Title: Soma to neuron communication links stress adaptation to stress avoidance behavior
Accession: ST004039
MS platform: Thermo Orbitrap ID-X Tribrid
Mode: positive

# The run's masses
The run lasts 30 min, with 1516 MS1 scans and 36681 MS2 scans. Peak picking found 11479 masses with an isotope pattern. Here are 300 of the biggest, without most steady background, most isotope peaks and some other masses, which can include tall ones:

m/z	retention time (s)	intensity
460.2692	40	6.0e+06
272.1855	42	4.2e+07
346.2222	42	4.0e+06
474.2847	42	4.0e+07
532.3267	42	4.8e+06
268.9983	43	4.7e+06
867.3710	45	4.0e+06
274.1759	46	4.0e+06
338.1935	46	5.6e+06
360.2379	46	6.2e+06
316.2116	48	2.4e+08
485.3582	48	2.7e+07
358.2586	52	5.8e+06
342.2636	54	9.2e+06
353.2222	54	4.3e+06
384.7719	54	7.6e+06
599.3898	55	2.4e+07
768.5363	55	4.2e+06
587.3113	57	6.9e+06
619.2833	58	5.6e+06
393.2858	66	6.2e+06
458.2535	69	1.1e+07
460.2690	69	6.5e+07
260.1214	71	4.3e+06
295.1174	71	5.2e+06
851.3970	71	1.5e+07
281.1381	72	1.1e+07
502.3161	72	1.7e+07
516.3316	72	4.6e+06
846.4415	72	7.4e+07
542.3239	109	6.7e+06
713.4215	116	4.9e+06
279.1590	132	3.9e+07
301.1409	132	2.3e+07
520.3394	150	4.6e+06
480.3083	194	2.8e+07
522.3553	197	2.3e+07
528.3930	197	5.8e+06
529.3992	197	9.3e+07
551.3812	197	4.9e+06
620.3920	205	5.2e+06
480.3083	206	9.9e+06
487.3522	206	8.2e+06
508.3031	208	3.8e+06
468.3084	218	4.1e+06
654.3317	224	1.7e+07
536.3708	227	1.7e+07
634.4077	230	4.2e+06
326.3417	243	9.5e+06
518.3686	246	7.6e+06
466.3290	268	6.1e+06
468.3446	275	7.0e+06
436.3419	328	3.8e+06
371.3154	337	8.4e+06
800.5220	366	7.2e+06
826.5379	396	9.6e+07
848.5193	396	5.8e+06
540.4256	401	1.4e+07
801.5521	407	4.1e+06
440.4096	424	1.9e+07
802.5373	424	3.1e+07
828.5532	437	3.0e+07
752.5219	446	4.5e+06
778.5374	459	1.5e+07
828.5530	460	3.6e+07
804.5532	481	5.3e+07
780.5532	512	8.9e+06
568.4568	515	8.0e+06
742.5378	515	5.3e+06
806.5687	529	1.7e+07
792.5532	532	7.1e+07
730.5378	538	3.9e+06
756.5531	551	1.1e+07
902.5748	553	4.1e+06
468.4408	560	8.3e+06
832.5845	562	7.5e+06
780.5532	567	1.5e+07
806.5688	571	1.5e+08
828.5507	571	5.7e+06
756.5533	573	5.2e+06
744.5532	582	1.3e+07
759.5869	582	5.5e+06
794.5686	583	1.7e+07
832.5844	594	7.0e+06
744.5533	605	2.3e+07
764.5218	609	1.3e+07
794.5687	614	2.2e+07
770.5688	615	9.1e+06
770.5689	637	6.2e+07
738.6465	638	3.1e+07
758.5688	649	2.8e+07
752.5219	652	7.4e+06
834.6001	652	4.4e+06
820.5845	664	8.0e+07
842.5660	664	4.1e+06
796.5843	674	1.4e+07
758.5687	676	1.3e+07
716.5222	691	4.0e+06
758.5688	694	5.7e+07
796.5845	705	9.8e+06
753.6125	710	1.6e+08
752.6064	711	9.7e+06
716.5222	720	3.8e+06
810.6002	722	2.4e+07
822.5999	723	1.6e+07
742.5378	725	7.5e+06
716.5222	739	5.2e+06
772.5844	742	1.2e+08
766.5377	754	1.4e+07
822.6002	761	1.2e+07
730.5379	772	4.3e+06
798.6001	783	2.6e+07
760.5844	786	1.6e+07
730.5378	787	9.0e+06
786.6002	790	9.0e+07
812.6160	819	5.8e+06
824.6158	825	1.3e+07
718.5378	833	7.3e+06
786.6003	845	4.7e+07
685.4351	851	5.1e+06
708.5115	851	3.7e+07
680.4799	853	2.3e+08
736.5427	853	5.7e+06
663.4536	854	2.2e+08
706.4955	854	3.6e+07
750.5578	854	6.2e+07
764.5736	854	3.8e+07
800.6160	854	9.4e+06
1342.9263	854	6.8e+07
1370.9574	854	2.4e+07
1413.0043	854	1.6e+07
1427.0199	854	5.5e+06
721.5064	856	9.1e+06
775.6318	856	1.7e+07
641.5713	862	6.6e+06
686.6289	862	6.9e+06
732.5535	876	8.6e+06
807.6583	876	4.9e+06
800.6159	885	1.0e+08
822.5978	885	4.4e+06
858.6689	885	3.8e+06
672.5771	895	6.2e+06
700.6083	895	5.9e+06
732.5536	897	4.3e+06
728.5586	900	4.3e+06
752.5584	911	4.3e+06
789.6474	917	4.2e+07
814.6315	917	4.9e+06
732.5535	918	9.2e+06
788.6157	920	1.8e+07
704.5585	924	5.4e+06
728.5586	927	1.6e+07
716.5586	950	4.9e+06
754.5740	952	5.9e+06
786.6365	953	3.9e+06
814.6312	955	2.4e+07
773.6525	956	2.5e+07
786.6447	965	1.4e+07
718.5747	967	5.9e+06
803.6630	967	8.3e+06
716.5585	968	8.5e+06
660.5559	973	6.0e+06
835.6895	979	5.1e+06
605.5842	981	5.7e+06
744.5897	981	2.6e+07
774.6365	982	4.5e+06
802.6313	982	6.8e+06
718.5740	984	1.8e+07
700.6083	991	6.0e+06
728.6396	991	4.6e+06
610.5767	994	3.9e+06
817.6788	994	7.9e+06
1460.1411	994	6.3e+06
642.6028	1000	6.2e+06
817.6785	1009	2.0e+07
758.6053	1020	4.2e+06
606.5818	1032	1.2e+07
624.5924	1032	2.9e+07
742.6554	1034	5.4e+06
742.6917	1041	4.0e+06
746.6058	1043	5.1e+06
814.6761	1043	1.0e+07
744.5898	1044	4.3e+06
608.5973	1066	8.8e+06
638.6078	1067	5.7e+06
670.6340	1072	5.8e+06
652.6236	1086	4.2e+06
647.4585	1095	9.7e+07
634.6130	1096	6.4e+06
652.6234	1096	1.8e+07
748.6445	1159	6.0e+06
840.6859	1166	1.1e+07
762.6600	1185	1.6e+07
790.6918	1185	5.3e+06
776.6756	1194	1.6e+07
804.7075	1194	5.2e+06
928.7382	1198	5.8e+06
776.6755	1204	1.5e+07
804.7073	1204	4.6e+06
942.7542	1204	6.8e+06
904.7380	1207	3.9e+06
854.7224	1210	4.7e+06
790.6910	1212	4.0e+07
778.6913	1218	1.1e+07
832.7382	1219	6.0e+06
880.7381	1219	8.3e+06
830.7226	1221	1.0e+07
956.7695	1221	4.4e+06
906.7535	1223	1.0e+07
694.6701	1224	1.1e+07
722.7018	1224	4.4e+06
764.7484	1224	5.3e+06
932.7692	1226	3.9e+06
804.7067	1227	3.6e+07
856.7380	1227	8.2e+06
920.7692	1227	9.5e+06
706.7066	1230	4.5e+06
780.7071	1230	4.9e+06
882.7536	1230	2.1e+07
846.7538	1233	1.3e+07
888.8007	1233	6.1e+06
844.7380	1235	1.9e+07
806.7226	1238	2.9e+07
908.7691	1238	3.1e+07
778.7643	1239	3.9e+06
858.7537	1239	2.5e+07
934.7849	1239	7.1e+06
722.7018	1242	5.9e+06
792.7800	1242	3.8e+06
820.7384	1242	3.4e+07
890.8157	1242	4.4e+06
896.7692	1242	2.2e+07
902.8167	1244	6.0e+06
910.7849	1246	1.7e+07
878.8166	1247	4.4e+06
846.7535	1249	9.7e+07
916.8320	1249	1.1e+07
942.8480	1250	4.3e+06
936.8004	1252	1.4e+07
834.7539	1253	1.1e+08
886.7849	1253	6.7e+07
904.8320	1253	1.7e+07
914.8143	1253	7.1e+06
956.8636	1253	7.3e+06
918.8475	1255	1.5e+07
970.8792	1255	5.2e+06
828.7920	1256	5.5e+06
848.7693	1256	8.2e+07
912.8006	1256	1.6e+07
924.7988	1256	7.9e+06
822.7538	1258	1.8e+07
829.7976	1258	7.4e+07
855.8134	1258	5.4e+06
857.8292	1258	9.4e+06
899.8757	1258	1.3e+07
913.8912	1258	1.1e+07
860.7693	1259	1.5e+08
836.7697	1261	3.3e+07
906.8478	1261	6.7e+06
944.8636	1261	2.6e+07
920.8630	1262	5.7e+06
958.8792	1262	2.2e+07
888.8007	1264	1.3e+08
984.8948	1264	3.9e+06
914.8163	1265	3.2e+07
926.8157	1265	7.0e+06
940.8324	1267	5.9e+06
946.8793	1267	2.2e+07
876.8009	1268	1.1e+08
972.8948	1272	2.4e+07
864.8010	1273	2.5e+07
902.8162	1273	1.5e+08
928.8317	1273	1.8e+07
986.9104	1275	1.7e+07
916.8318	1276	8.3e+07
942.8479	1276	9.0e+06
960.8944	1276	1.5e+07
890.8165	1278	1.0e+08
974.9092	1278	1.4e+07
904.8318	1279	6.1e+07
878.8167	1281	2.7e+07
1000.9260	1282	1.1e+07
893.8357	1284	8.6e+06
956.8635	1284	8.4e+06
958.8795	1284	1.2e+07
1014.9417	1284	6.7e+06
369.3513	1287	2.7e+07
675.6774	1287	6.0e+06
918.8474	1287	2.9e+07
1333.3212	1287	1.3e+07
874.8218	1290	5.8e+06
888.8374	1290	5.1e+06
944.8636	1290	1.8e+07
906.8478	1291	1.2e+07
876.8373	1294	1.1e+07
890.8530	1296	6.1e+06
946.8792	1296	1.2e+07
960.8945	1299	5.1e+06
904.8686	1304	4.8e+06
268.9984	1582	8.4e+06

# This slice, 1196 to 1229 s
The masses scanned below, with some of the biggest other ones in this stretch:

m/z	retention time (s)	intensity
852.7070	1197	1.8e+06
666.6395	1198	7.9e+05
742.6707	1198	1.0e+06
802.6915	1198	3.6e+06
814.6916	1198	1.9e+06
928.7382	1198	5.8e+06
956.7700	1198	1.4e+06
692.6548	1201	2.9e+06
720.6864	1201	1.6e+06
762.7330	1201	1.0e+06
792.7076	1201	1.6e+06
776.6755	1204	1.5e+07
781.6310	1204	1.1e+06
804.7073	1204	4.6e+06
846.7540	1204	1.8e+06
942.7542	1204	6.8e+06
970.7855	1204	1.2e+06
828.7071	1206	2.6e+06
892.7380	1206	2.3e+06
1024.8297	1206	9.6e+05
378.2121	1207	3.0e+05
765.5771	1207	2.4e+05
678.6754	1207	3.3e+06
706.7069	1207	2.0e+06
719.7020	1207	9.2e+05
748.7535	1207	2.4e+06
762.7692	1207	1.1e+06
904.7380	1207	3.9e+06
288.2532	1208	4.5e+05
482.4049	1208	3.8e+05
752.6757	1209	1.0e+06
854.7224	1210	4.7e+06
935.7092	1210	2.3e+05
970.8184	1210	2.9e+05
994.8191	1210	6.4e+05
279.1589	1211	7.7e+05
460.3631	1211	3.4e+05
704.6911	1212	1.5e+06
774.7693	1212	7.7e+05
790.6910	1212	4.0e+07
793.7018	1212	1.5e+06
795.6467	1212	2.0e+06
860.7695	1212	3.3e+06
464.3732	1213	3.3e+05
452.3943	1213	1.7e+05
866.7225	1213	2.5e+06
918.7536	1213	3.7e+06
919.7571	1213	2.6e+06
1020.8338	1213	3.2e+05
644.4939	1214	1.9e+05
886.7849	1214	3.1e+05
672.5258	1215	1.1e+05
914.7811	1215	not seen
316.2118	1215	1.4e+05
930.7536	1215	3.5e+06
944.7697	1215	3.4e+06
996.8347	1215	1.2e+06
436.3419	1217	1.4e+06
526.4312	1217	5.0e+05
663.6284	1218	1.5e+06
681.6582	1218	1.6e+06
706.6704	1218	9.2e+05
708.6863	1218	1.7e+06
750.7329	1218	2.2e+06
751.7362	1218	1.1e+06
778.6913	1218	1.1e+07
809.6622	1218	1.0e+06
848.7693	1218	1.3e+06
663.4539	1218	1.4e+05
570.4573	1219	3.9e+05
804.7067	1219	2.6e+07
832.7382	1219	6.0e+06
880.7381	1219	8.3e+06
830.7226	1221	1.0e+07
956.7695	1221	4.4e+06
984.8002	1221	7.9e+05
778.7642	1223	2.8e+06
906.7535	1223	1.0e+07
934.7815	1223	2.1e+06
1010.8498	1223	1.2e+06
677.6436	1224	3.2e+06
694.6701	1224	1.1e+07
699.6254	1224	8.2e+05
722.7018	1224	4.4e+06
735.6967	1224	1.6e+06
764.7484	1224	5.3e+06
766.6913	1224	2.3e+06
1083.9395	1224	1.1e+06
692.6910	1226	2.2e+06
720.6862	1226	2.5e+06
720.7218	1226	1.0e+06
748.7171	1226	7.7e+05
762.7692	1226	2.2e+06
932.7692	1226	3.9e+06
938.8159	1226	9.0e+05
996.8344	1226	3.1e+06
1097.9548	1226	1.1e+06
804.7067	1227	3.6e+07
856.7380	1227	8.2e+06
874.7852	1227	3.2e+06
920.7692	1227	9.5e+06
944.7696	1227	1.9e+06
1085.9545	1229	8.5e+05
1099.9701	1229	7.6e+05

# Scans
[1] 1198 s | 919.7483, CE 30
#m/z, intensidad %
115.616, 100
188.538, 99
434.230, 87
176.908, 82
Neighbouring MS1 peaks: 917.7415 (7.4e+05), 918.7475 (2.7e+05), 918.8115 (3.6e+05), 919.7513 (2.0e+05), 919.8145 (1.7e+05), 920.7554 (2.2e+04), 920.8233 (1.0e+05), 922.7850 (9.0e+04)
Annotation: Best ion formula, uncertain: C58H99N2O6+. This ion alone may not settle the call. Some main peaks are unassigned, so the spectrum may be mixed.

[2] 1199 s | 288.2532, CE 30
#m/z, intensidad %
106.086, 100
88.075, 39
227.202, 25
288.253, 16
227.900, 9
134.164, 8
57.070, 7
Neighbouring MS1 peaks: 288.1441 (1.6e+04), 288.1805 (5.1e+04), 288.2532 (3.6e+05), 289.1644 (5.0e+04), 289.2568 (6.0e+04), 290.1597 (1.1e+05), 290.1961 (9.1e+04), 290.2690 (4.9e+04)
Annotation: Lauryl diethanolamide, CCCCCCCCCCCC(=O)N(CCO)CCO or a close isomer (C16H33NO3, [M+H]+).
Fragment ions:
- 57.070 C4H9+
- 88.075 C4H10NO+
- 106.086 C4H12NO2+
- 288.253 C16H34NO3+ precursor
Possible structures for C16H33NO3 [M+H]+ (probability):
- Lauryl diethanolamide, CCCCCCCCCCCC(=O)N(CCO)CCO 16%
- not listed 84%

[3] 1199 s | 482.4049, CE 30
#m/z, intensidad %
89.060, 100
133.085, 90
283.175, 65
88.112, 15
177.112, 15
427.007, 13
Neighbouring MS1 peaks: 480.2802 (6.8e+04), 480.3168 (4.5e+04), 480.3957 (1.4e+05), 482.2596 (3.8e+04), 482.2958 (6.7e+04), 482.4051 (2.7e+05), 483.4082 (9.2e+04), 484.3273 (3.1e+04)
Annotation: Likely formula C25H52O7 ([M+NH4]+, ion C25H56NO7+). Class: Organooxygen compounds.
Fragment ions:
- 283.175 C12H27O7+
Possible structures for C25H52O7 [M+NH4]+ (probability):
- CCCCCCCCCCCCCOCCOCCOCCOCCOCCOCCO 28%
- CCCCCCCCCCCC(C)OCCOCCOCCOCCOCCOCCO (in silico) 6%
- not listed 66%

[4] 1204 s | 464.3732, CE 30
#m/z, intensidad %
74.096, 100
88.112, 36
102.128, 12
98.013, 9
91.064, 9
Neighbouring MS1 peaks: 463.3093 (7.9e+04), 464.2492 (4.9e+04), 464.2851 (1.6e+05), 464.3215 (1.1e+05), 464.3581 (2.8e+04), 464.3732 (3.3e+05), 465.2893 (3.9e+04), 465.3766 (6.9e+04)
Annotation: Ion formula C28H50NO4+; adduct and structure open.
Fragment ions:
- 74.096 C4H12N+
- 88.112 C5H14N+
- 102.128 C6H16N+

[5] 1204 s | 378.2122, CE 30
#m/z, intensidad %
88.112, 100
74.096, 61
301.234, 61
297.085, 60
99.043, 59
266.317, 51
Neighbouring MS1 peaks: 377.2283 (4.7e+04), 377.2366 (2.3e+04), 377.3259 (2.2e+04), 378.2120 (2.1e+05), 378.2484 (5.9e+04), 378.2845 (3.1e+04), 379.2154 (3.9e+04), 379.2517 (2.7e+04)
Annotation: Best ion formula, uncertain: C17H32NO8+. A better scan would help confirm this.
Fragment ions:
- 74.096 C4H12N+
- 88.112 C5H14N+
- 99.043 C5H7O2+

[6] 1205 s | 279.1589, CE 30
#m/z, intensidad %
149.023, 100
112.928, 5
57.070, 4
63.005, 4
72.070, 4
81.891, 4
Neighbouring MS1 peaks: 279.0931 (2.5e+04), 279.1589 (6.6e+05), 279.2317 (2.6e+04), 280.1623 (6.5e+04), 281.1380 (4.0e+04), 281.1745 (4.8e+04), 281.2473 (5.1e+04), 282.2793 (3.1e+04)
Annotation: Tentatively Dibutyl phthalate, CCCCOC(=O)c1ccccc1C(=O)OCCCC or a related isomer (C16H22O4, [M+H]+).
Fragment ions:
- 57.070 C4H9+
- 149.023 C8H5O3+
Possible structures for C16H22O4 [M+H]+ (probability):
- Dibutyl phthalate, CCCCOC(=O)c1ccccc1C(=O)OCCCC 47%
- Diisobutyl phthalate, CC(C)COC(=O)c1ccccc1C(=O)OCC(C)C 15%
- Octyl hydrogen phthalate, CCCCCCCCOC(=O)c1ccccc1C(=O)O 3%
- not listed 35%

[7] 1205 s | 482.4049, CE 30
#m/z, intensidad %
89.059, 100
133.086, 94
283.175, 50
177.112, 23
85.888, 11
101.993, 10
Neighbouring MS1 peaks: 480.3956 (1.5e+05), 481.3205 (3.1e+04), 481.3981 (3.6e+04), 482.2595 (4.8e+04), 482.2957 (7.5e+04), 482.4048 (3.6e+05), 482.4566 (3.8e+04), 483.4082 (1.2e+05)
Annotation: Likely formula C25H52O7 ([M+NH4]+, ion C25H56NO7+). Class: Organooxygen compounds.
Fragment ions:
- 283.175 C12H27O7+
Possible structures for C25H52O7 [M+NH4]+ (probability):
- CCCCCCCCCCCCCOCCOCCOCCOCCOCCOCCO 28%
- CCCCCCCCCCCC(C)OCCOCCOCCOCCOCCOCCO (in silico) 6%
- not listed 66%

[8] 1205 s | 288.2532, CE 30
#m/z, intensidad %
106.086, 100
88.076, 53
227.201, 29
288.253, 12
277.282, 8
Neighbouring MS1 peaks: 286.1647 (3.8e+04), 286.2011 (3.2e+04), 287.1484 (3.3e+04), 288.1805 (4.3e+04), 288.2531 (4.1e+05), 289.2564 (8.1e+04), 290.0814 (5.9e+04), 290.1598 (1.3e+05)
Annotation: Lauryl diethanolamide, CCCCCCCCCCCC(=O)N(CCO)CCO or a close isomer (C16H33NO3, [M+H]+). Class: Fatty Acyls.
Fragment ions:
- 88.076 C4H10NO+
- 106.086 C4H12NO2+
- 288.253 C16H34NO3+ precursor
Possible structures for C16H33NO3 [M+H]+ (probability):
- Lauryl diethanolamide, CCCCCCCCCCCC(=O)N(CCO)CCO 16%
- not listed 84%

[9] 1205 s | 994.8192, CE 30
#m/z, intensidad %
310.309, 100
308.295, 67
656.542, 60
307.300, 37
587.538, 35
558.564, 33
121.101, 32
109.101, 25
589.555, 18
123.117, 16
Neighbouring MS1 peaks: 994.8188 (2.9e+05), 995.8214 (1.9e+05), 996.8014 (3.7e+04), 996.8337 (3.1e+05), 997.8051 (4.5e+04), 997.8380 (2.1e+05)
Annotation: Best ion formula, uncertain: C59H113NO8P+. This ion alone may not settle the call.
Fragment ions:
- 109.101 C8H13+
- 121.101 C9H13+
- 123.117 C9H15+
- 307.300 C21H39O+
- 308.295 C20H38NO+
- 310.309 C20H40NO+
- 587.538 C39H71O3+
- 589.555 C39H73O3+

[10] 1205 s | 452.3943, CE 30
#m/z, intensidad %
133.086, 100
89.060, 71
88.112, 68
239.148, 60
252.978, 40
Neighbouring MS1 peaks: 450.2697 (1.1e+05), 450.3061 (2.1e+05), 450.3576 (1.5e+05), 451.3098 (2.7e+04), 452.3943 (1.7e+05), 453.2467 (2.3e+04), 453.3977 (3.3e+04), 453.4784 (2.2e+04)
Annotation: Best ion formula, uncertain: C24H54NO6+.
Fragment ions:
- 239.148 C10H23O6+

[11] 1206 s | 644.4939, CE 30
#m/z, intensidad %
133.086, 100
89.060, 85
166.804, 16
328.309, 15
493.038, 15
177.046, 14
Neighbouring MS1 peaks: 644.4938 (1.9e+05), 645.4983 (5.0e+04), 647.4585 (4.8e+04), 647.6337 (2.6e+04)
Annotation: Tentatively CCCCCCCCCCCCOCCOCCOCCOCCOCCOCCOCCOCCOCCOCCO or a related isomer (C32H66O11, [M+NH4]+).
Fragment ions:
- 89.060 C4H9O2+
- 133.086 C6H13O3+

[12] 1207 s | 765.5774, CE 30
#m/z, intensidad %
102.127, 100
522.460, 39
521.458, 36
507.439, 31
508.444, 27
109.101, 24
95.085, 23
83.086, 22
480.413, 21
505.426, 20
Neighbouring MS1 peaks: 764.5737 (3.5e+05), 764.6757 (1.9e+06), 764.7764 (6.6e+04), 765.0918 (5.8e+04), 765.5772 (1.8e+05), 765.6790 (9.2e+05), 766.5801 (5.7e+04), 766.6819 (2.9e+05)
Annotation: Small ions: 109.101 C8H13+, 102.127 C6H16N+, 95.085 C7H11+, 83.086 C6H11+. The spectrum may be mixed.

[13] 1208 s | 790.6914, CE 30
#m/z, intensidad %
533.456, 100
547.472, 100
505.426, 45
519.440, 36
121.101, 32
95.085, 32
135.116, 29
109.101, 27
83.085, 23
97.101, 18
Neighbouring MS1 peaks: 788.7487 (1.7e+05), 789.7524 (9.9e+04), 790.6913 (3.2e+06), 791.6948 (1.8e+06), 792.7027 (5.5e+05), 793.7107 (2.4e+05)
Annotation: triacylglycerol; TG 46:3; C49H88O6; [M+NH4]+. Sum composition; the individual chains are not resolved.
Fragment ions:
- 83.085 C6H11+
- 95.085 C7H11+
- 97.101 C7H13+
- 109.101 C8H13+
- 121.101 C9H13+
- 135.116 C10H15+
- 505.426 C32H57O4+
- 519.440 C33H59O4+
- 533.456 C34H61O4+
- 547.472 C35H63O4+

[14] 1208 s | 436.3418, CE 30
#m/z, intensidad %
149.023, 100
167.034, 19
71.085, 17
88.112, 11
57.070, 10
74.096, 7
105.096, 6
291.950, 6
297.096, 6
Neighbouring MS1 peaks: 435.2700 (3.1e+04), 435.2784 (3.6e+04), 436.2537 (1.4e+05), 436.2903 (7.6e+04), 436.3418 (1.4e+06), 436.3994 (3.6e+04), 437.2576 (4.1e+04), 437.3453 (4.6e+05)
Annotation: Likely formula C26H42O4 ([M+NH4]+, ion C26H46NO4+). Class: Benzene and substituted derivatives.
Fragment ions:
- 57.070 C4H9+
- 71.085 C5H11+
- 149.023 C8H5O3+
- 167.034 C8H7O4+
Possible structures for C26H42O4 [M+NH4]+ (probability):
- Dinonyl phthalate, CCCCCCCCCOC(=O)c1ccccc1C(=O)OCCCCCCCCC 11%
- Octyl decyl phthalate, CCCCCCCCCCOC(=O)c1ccccc1C(=O)OCCCCCCCC 5%
- 1-O-heptyl 2-O-undecyl benzene-1,2-dicarboxylate, CCCCCCCCCCCOC(=O)c1ccccc1C(=O)OCCCCCCC 4%
- bis(2-ethylheptyl) benzene-1,2-dicarboxylate, CCCCCC(CC)COC(=O)c1ccccc1C(=O)OCC(CC)CCCCC 3%
- not listed 77%

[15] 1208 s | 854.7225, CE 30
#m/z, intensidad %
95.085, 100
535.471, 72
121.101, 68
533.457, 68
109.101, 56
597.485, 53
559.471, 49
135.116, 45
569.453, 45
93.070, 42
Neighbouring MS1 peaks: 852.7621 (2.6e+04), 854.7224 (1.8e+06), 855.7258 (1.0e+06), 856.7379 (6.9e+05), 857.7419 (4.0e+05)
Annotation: Level 3: TG 51:6 | C54H92O6 | [M+NH4]+.
Fragment ions:
- 93.070 C7H9+
- 95.085 C7H11+
- 109.101 C8H13+
- 121.101 C9H13+
- 135.116 C10H15+
- 533.457 C34H61O4+
- 535.471 C34H63O4+
- 559.471 C36H63O4+
- 597.485 C39H65O4+

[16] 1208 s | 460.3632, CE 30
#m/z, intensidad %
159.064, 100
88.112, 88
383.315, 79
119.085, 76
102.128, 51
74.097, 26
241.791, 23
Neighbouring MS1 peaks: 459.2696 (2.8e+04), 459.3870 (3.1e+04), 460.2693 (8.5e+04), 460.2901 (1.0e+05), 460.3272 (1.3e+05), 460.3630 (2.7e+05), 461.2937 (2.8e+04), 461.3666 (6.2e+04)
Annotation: Ion formula C25H50NO6+; adduct and structure open.
Fragment ions:
- 119.085 C9H11+
- 159.064 C7H11O4+
- 383.315 C23H43O4+ (C2H7NO2 lost)

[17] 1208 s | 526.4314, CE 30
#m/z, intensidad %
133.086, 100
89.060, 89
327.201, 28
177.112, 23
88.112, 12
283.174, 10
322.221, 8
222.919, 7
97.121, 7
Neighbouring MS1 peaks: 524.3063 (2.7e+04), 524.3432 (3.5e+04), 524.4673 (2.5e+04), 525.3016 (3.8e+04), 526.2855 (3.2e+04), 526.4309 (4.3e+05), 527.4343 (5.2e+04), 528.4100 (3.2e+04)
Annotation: Likely formula C27H56O8 ([M+NH4]+, ion C27H60NO8+). Class: Organooxygen compounds.
Fragment ions:
- 283.174 C12H27O7+
- 327.201 C14H31O8+
Possible structures for C27H56O8 [M+NH4]+ (probability):
- CCCCCCCCCCCCCOCCOCCOCCOCCOCCOCCOCCO 19%
- CCCCCCCCCCCC(C)OCCOCCOCCOCCOCCOCCOCCO (in silico) 10%
- not listed 71%

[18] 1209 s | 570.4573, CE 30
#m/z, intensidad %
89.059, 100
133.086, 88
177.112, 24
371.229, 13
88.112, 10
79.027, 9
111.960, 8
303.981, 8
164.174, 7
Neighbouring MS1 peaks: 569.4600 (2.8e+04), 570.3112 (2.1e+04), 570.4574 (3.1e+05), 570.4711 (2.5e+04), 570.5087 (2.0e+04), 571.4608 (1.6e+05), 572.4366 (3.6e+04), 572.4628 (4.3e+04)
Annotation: Likely formula C29H60O9 ([M+NH4]+, ion C29H64NO9+). Class: Organooxygen compounds.
Fragment ions:
- 89.059 C4H9O2+
- 133.086 C6H13O3+
- 177.112 C8H17O4+
Possible structures for C29H60O9 [M+NH4]+ (probability):
- CCCCCCCCCCCC(C)OCCOCCOCCOCCOCCOCCOCCOCCO 26%
- CCCCCCCCCCCCCOCCOCCOCCOCCOCCOCCOCCOCCO 14%
- CCCCCCCCCCC(CC)OCCOCCOCCOCCOCCOCCOCCOCCO (in silico) 4%
- CCCCCCC(CCCCCC)OCCOCCOCCOCCOCCOCCOCCOCCO (in silico) 3%
- not listed 53%

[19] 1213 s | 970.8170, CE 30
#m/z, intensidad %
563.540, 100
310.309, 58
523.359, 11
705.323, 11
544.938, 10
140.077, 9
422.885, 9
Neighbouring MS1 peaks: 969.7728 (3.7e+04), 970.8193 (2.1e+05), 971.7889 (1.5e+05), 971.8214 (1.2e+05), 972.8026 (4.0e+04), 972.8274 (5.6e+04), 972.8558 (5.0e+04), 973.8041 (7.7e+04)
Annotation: Likely formula C57H112NO8P ([M+H]+, ion C57H113NO8P+). Class: Glycerophospholipids. A better scan would help confirm this.
Fragment ions:
- 310.309 C20H40NO+
- 563.540 C37H71O3+
Possible structures for C57H112NO8P [M+H]+ (probability):
- CCCCCCC=CCCCCCCCCCC(=O)OC(COCCCCCCCCCCCCCCCC)COP(=O)(O)OCCNC(=O)CCCCCCCCCCCCCCCCC 8%
- CCCCCCC=CCCCCCCCC(=O)OC(COCCCCCCCCCCCCCCCCCC)COP(=O)(O)OCCNC(=O)CCCCCCCCCCCCCCCCC 6%
- not listed 86%

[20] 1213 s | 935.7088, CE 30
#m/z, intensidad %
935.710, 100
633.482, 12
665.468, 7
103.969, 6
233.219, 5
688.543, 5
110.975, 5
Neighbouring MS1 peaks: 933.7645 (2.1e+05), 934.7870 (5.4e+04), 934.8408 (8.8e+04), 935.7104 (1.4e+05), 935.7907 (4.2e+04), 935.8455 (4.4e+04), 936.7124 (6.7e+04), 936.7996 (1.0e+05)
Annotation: Best ion formula, uncertain: C60H96NaO6+. A better scan would help confirm this.

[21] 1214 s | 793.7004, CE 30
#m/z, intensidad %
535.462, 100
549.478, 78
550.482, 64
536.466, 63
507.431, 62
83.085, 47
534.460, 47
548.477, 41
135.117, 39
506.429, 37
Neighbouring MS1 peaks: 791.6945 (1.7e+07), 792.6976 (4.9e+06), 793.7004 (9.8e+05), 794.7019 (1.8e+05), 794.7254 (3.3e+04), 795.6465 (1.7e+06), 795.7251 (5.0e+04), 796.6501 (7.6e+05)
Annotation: Best ion formula, uncertain: C48H93N2O6+. This ion alone may not settle the call.
Fragment ions:
- 83.085 C6H11+
- 135.117 C10H15+
- 536.466 C33H62NO4+
- 550.482 C34H64NO4+

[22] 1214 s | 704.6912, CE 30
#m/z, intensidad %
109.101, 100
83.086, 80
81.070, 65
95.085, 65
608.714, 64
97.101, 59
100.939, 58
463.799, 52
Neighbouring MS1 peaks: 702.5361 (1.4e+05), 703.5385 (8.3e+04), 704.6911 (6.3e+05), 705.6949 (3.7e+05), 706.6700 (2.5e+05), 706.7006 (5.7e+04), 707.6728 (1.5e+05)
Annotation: Best ion formula, uncertain: C46H90NO3+.
Fragment ions:
- 81.070 C6H9+
- 83.086 C6H11+
- 95.085 C7H11+
- 97.101 C7H13+
- 109.101 C8H13+

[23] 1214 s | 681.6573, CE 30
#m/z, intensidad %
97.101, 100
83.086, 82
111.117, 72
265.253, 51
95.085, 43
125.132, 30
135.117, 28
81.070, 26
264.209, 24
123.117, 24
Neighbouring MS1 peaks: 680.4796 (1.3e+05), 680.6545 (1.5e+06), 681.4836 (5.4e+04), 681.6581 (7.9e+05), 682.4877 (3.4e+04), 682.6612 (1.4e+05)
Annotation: Likely formula C43H82O4 ([M+NH4]+, ion C43H86NO4+). The selected precursor is its M+1 isotope peak.

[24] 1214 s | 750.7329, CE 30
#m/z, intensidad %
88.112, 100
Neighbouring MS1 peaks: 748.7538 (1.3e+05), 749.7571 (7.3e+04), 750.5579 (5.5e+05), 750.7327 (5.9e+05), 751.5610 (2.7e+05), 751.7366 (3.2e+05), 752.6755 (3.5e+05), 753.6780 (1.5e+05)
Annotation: Best ion formula, uncertain: C48H96NO4+. A better scan would help confirm this.

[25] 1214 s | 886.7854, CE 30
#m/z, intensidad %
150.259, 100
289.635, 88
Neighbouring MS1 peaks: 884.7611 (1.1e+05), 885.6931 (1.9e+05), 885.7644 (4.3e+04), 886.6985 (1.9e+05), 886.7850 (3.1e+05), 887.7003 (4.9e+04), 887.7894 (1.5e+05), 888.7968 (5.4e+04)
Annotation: Best ion formula, uncertain: C56H104NO6+. A better scan would help confirm this.

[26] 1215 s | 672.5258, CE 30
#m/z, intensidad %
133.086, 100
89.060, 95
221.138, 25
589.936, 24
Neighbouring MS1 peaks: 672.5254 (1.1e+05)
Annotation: Likely formula C34H70O11 ([M+NH4]+, ion C34H74NO11+).
Fragment ions:
- 89.060 C4H9O2+
- 133.086 C6H13O3+
- 221.138 C10H21O5+
Possible structures for C34H70O11 [M+NH4]+ (probability):
- CCCCCCCCCCCCCCOCCOCCOCCOCCOCCOCCOCCOCCOCCOCCO 26%
- not listed 74%

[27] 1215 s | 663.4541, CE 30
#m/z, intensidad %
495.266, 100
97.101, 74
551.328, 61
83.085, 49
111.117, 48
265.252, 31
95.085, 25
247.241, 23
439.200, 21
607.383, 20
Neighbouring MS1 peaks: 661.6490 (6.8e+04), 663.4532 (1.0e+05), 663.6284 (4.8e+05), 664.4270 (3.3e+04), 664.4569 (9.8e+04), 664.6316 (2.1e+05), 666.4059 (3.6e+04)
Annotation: [M+H]+ of C42H63O4P, probably Tris(2,4-di-tert-butylphenyl)phosphate, CC(C)(C)c1ccc(OP(=O)(Oc2ccc(C(C)(C)C)cc2C(C)(C)C)Oc2ccc(C(C)(C)C)cc2C(C)(C)C)c(C(C)(C)C)c1. A better scan would help confirm this. The spectrum may be mixed.
Fragment ions:
- 83.085 C6H11+
- 95.085 C7H11+
- 97.101 C7H13+
- 111.117 C8H15+
- 247.241 C18H31+
- 265.252 C18H33O+
- 495.266 C30H40O4P+
- 551.328 C34H48O4P+
Possible structures for C42H63O4P [M+H]+ (probability):
- Tris(2,4-di-tert-butylphenyl)phosphate, CC(C)(C)c1ccc(OP(=O)(Oc2ccc(C(C)(C)C)cc2C(C)(C)C)Oc2ccc(C(C)(C)C)cc2C(C)(C)C)c(C(C)(C)C)c1 74%
- tris(3,5-ditert-butylphenyl) phosphate, CC(C)(C)c1cc(OP(=O)(Oc2cc(C(C)(C)C)cc(C(C)(C)C)c2)Oc2cc(C(C)(C)C)cc(C(C)(C)C)c2)cc(C(C)(C)C)c1 4%
- not listed 22%

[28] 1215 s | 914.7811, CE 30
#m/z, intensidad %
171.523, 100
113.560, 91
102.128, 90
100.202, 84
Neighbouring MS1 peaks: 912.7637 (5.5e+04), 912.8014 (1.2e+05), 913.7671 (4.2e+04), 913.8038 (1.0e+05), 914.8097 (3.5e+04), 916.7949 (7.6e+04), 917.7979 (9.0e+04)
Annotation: Best ion formula, uncertain: C55H105NNaO7+. This ion alone may not settle the call. Some main peaks are unassigned, so the spectrum may be mixed.

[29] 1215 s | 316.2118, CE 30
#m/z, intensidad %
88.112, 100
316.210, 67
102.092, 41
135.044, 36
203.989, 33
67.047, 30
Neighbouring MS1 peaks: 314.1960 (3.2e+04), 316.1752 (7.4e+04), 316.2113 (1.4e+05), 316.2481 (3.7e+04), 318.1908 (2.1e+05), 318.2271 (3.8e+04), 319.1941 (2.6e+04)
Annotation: Best ion formula, uncertain: C16H30NO5+.
Fragment ions:
- 88.112 C5H14N+
- 102.092 C5H12NO+
- 135.044 C8H7O2+
- 316.210 C16H30NO5+ precursor

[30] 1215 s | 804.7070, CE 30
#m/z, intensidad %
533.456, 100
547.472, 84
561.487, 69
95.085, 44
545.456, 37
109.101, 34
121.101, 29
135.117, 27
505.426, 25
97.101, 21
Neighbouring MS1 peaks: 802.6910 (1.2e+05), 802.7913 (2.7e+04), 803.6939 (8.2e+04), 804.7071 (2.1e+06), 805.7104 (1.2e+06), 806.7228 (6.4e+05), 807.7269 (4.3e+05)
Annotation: Lipid: TG 47:3 (C50H90O6, [M+NH4]+).
Fragment ions:
- 95.085 C7H11+
- 97.101 C7H13+
- 109.101 C8H13+
- 121.101 C9H13+
- 135.117 C10H15+
- 533.456 C34H61O4+
- 545.456 C35H61O4+
- 547.472 C35H63O4+
- 561.487 C36H65O4+

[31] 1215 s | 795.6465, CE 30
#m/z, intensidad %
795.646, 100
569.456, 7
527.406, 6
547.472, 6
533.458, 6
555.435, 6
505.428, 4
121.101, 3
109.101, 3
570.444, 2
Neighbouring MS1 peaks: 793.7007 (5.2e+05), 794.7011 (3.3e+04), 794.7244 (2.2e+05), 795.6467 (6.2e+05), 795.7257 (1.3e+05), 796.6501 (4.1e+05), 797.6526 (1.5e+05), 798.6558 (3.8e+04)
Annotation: Elutes with scan 13, and the two masses fit one molecule, C49H88O6, as [M+NH4]+ there and [M+Na]+ here. The ion is then C49H88NaO6+.
Fragment ions:
- 109.101 C8H13+
- 121.101 C9H13+
- 527.406 C32H56NaO4+
- 547.472 C35H63O4+
- 569.456 C37H61O4+
- 795.646 C49H88NaO6+ precursor

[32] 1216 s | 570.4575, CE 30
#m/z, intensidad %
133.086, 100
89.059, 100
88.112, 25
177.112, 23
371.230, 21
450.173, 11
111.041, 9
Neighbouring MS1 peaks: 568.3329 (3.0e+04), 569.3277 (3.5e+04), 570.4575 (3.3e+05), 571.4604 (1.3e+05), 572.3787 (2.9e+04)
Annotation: Ion formula C29H64NO9+; adduct and structure open. Class: Organooxygen compounds.
Fragment ions:
- 89.059 C4H9O2+
- 133.086 C6H13O3+
- 177.112 C8H17O4+

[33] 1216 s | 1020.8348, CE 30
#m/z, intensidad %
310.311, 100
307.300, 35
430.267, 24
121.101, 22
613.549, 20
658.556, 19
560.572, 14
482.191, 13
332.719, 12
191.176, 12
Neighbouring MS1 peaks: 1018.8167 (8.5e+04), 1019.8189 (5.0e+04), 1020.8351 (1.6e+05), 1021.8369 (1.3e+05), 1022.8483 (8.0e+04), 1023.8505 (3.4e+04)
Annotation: Best ion formula, uncertain: C61H115NO8P+.
Fragment ions:
- 121.101 C9H13+
- 310.311 C20H40NO+

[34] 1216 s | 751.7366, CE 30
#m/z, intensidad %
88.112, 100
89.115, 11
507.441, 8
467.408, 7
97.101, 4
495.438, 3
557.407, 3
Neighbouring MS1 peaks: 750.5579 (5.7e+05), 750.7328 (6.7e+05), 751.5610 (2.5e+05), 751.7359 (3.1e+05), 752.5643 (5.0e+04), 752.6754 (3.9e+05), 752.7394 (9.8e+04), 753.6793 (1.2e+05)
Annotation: Best ion formula, uncertain: C48H96NO4+. The selected precursor is its M+1 isotope peak.

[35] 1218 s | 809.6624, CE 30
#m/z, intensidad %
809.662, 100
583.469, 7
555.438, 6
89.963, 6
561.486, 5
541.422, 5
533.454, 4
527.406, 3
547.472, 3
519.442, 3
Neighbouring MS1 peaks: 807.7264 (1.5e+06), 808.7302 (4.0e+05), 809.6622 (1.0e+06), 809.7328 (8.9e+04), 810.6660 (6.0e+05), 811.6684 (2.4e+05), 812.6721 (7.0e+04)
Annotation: Elutes with scan 30, and the two masses fit one molecule, C50H90O6, as [M+NH4]+ there and [M+Na]+ here. So this ion is probably C50H90NaO6+.
Fragment ions:
- 527.406 C32H56NaO4+
- 541.422 C33H58NaO4+
- 547.472 C35H63O4+
- 555.438 C34H60NaO4+
- 583.469 C36H64NaO4+
- 809.662 C50H90NaO6+ precursor

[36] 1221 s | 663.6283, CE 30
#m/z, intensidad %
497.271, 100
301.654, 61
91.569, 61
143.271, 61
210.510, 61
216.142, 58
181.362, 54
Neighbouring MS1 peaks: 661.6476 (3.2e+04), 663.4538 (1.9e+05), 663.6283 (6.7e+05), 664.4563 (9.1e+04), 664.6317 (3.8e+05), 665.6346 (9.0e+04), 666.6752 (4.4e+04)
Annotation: Best ion formula, uncertain: C43H83O4+. This ion alone may not settle the call. Some main peaks are unassigned, so the spectrum may be mixed.

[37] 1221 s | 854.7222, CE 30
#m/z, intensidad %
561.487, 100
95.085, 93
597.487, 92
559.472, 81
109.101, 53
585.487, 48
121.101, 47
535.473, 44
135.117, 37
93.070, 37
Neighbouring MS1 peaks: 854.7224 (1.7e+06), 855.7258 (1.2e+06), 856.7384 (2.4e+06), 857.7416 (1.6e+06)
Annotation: Ion formula C54H96NO6+; adduct and structure open. Class: Glycerolipids.
Fragment ions:
- 93.070 C7H9+
- 95.085 C7H11+
- 109.101 C8H13+
- 121.101 C9H13+
- 135.117 C10H15+
- 535.473 C37H61NO+•
- 559.472 C36H63O4+
- 561.487 C36H65O4+
- 585.487 C38H65O4+
- 597.487 C39H65O4+

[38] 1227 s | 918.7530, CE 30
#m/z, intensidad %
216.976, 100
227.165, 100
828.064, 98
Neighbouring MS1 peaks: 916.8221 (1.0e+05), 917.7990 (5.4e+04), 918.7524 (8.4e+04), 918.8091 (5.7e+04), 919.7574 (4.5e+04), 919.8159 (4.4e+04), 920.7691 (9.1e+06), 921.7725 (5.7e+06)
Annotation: Best ion formula, uncertain: C59H100NO6+. A better scan would help confirm this. Some main peaks are unassigned, so the spectrum may be mixed.

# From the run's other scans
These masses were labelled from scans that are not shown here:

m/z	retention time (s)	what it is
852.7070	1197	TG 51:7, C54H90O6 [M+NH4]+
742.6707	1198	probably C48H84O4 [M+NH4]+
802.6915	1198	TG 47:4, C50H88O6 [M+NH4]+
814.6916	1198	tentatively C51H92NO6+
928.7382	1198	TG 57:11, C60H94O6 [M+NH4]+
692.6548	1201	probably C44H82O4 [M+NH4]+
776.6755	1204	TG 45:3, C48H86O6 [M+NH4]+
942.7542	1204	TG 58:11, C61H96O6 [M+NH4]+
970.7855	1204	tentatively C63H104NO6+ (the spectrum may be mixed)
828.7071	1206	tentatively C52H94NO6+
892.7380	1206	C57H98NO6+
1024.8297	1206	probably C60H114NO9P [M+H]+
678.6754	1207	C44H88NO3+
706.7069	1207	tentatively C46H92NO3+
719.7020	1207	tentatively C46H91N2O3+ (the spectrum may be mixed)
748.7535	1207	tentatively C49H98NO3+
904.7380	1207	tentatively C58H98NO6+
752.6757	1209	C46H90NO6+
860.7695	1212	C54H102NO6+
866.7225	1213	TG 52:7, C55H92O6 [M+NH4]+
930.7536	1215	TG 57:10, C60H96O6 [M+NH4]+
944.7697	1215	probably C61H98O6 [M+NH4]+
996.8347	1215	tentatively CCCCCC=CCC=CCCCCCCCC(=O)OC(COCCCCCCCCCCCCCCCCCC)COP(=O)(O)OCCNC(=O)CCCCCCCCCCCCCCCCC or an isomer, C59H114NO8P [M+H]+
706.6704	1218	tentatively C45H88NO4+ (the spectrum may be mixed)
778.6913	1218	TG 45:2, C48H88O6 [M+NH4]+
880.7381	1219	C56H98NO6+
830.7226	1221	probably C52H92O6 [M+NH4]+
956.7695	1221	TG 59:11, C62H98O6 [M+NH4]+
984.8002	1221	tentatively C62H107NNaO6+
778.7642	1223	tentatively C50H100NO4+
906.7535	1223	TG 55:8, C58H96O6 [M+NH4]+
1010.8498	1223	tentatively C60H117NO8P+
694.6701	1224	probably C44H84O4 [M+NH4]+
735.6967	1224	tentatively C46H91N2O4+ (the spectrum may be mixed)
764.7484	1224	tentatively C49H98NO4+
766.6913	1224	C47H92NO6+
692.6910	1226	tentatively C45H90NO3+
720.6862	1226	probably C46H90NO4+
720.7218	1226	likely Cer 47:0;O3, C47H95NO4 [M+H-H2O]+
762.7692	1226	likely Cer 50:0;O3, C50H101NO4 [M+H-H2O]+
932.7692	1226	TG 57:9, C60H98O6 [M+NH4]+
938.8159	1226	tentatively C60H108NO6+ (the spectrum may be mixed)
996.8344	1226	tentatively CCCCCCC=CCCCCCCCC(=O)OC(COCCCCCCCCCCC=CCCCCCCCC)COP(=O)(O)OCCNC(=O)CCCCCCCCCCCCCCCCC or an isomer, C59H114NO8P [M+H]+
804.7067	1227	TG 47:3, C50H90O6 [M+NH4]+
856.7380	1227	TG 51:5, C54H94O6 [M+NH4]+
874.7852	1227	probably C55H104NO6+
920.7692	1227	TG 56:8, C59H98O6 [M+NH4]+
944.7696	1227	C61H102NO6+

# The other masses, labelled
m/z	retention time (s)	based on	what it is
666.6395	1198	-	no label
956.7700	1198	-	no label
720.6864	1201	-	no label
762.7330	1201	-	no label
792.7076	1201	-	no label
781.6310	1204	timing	probably [M+Na]+ of the molecule that gives 776.6755 (TG 45:3)
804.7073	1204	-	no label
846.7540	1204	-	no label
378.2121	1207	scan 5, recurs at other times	tentatively C17H32NO8+ (perhaps background, or a peak's tail)
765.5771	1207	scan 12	no label
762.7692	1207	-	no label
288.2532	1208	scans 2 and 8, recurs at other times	Lauryl diethanolamide or an isomer, C16H33NO3 [M+H]+, usually a lab contaminant (perhaps background, or a peak's tail)
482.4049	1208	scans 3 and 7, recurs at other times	probably C25H52O7 [M+NH4]+ (perhaps background, or a peak's tail)
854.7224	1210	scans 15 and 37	TG 51:6, C54H92O6 [M+NH4]+
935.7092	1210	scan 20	tentatively C60H96NaO6+
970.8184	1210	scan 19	probably C57H112NO8P [M+H]+
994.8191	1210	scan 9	tentatively C59H113NO8P+
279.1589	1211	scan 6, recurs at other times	tentatively Dibutyl phthalate or an isomer, C16H22O4 [M+H]+, usually a lab contaminant (perhaps background, or a peak's tail)
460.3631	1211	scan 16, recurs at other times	C25H50NO6+ (perhaps background, or a peak's tail)
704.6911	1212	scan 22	tentatively C46H90NO3+
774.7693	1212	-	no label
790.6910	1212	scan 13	TG 46:3, C49H88O6 [M+NH4]+
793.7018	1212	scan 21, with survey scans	probably an isotope peak of 790.6910, and not the ion that its scan alone suggests
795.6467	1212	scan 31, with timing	probably [M+Na]+ of the molecule that gives 790.6910 (TG 46:3)
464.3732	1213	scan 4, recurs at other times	C28H50NO4+ (perhaps background, or a peak's tail)
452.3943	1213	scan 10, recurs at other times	tentatively C24H54NO6+ (perhaps background, or a peak's tail)
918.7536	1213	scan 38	tentatively C59H100NO6+ (the spectrum may be mixed)
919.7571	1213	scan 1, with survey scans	probably an isotope peak of 918.7536, and not the ion that its scan alone suggests
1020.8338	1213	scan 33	tentatively C61H115NO8P+
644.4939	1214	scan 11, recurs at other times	tentatively CCCCCCCCCCCCOCCOCCOCCOCCOCCOCCOCCOCCOCCOCCO or an isomer, C32H66O11 [M+NH4]+, usually a lab contaminant (perhaps background, or a peak's tail)
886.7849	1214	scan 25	tentatively C56H104NO6+
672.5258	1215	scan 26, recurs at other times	probably C34H70O11 [M+NH4]+ (perhaps background, or a peak's tail)
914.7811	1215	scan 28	tentatively C55H105NNaO7+ (the spectrum may be mixed) (not in the survey scan, so doubtful)
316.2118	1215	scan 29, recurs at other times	tentatively C16H30NO5+ (perhaps background, or a peak's tail)
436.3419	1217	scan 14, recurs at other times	probably C26H42O4 [M+NH4]+ (perhaps background, or a peak's tail)
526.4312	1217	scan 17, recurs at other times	probably C27H56O8 [M+NH4]+ (perhaps background, or a peak's tail)
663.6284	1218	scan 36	tentatively C43H83O4+ (the spectrum may be mixed)
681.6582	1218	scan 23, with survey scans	probably an isotope peak of 680.6547
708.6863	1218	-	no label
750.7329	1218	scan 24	tentatively C48H96NO4+
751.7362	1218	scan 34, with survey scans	probably an isotope peak of 750.7329
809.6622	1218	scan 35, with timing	probably [M+Na]+ of the molecule that gives 804.7067 (TG 47:3)
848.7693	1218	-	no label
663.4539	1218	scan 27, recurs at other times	likely Tris(2,4-di-tert-butylphenyl)phosphate, C42H63O4P [M+H]+ (the spectrum may be mixed), usually a lab contaminant (perhaps background, or a peak's tail)
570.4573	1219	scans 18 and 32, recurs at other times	probably C29H60O9 [M+NH4]+ (perhaps background, or a peak's tail)
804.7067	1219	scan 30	TG 47:3, C50H90O6 [M+NH4]+
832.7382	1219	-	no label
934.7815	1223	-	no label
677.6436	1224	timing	probably [M+H]+ of the molecule that gives 694.6701 (C44H84O4)
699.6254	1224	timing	probably [M+Na]+ of the molecule that gives 694.6701 (C44H84O4)
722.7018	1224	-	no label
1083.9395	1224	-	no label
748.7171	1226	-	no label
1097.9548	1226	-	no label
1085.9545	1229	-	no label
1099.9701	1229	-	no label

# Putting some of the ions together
- At 1204 s, 2 masses probably come from one molecule, TG 45:3 (C48H86O6): 776.6755 [M+NH4]+ and 781.6310 [M+Na]+.
- At 1212 s, 2 masses probably come from one molecule, TG 46:3 (C49H88O6): 790.6910 [M+NH4]+ and 795.6467 [M+Na]+.
- At 1219 s, 2 masses probably come from one molecule, TG 47:3 (C50H90O6): 804.7067 [M+NH4]+ and 809.6622 [M+Na]+.
- At 1224 s, 3 masses probably come from one molecule, C44H84O4: 694.6701 [M+NH4]+, 677.6436 [M+H]+ and 699.6254 [M+Na]+.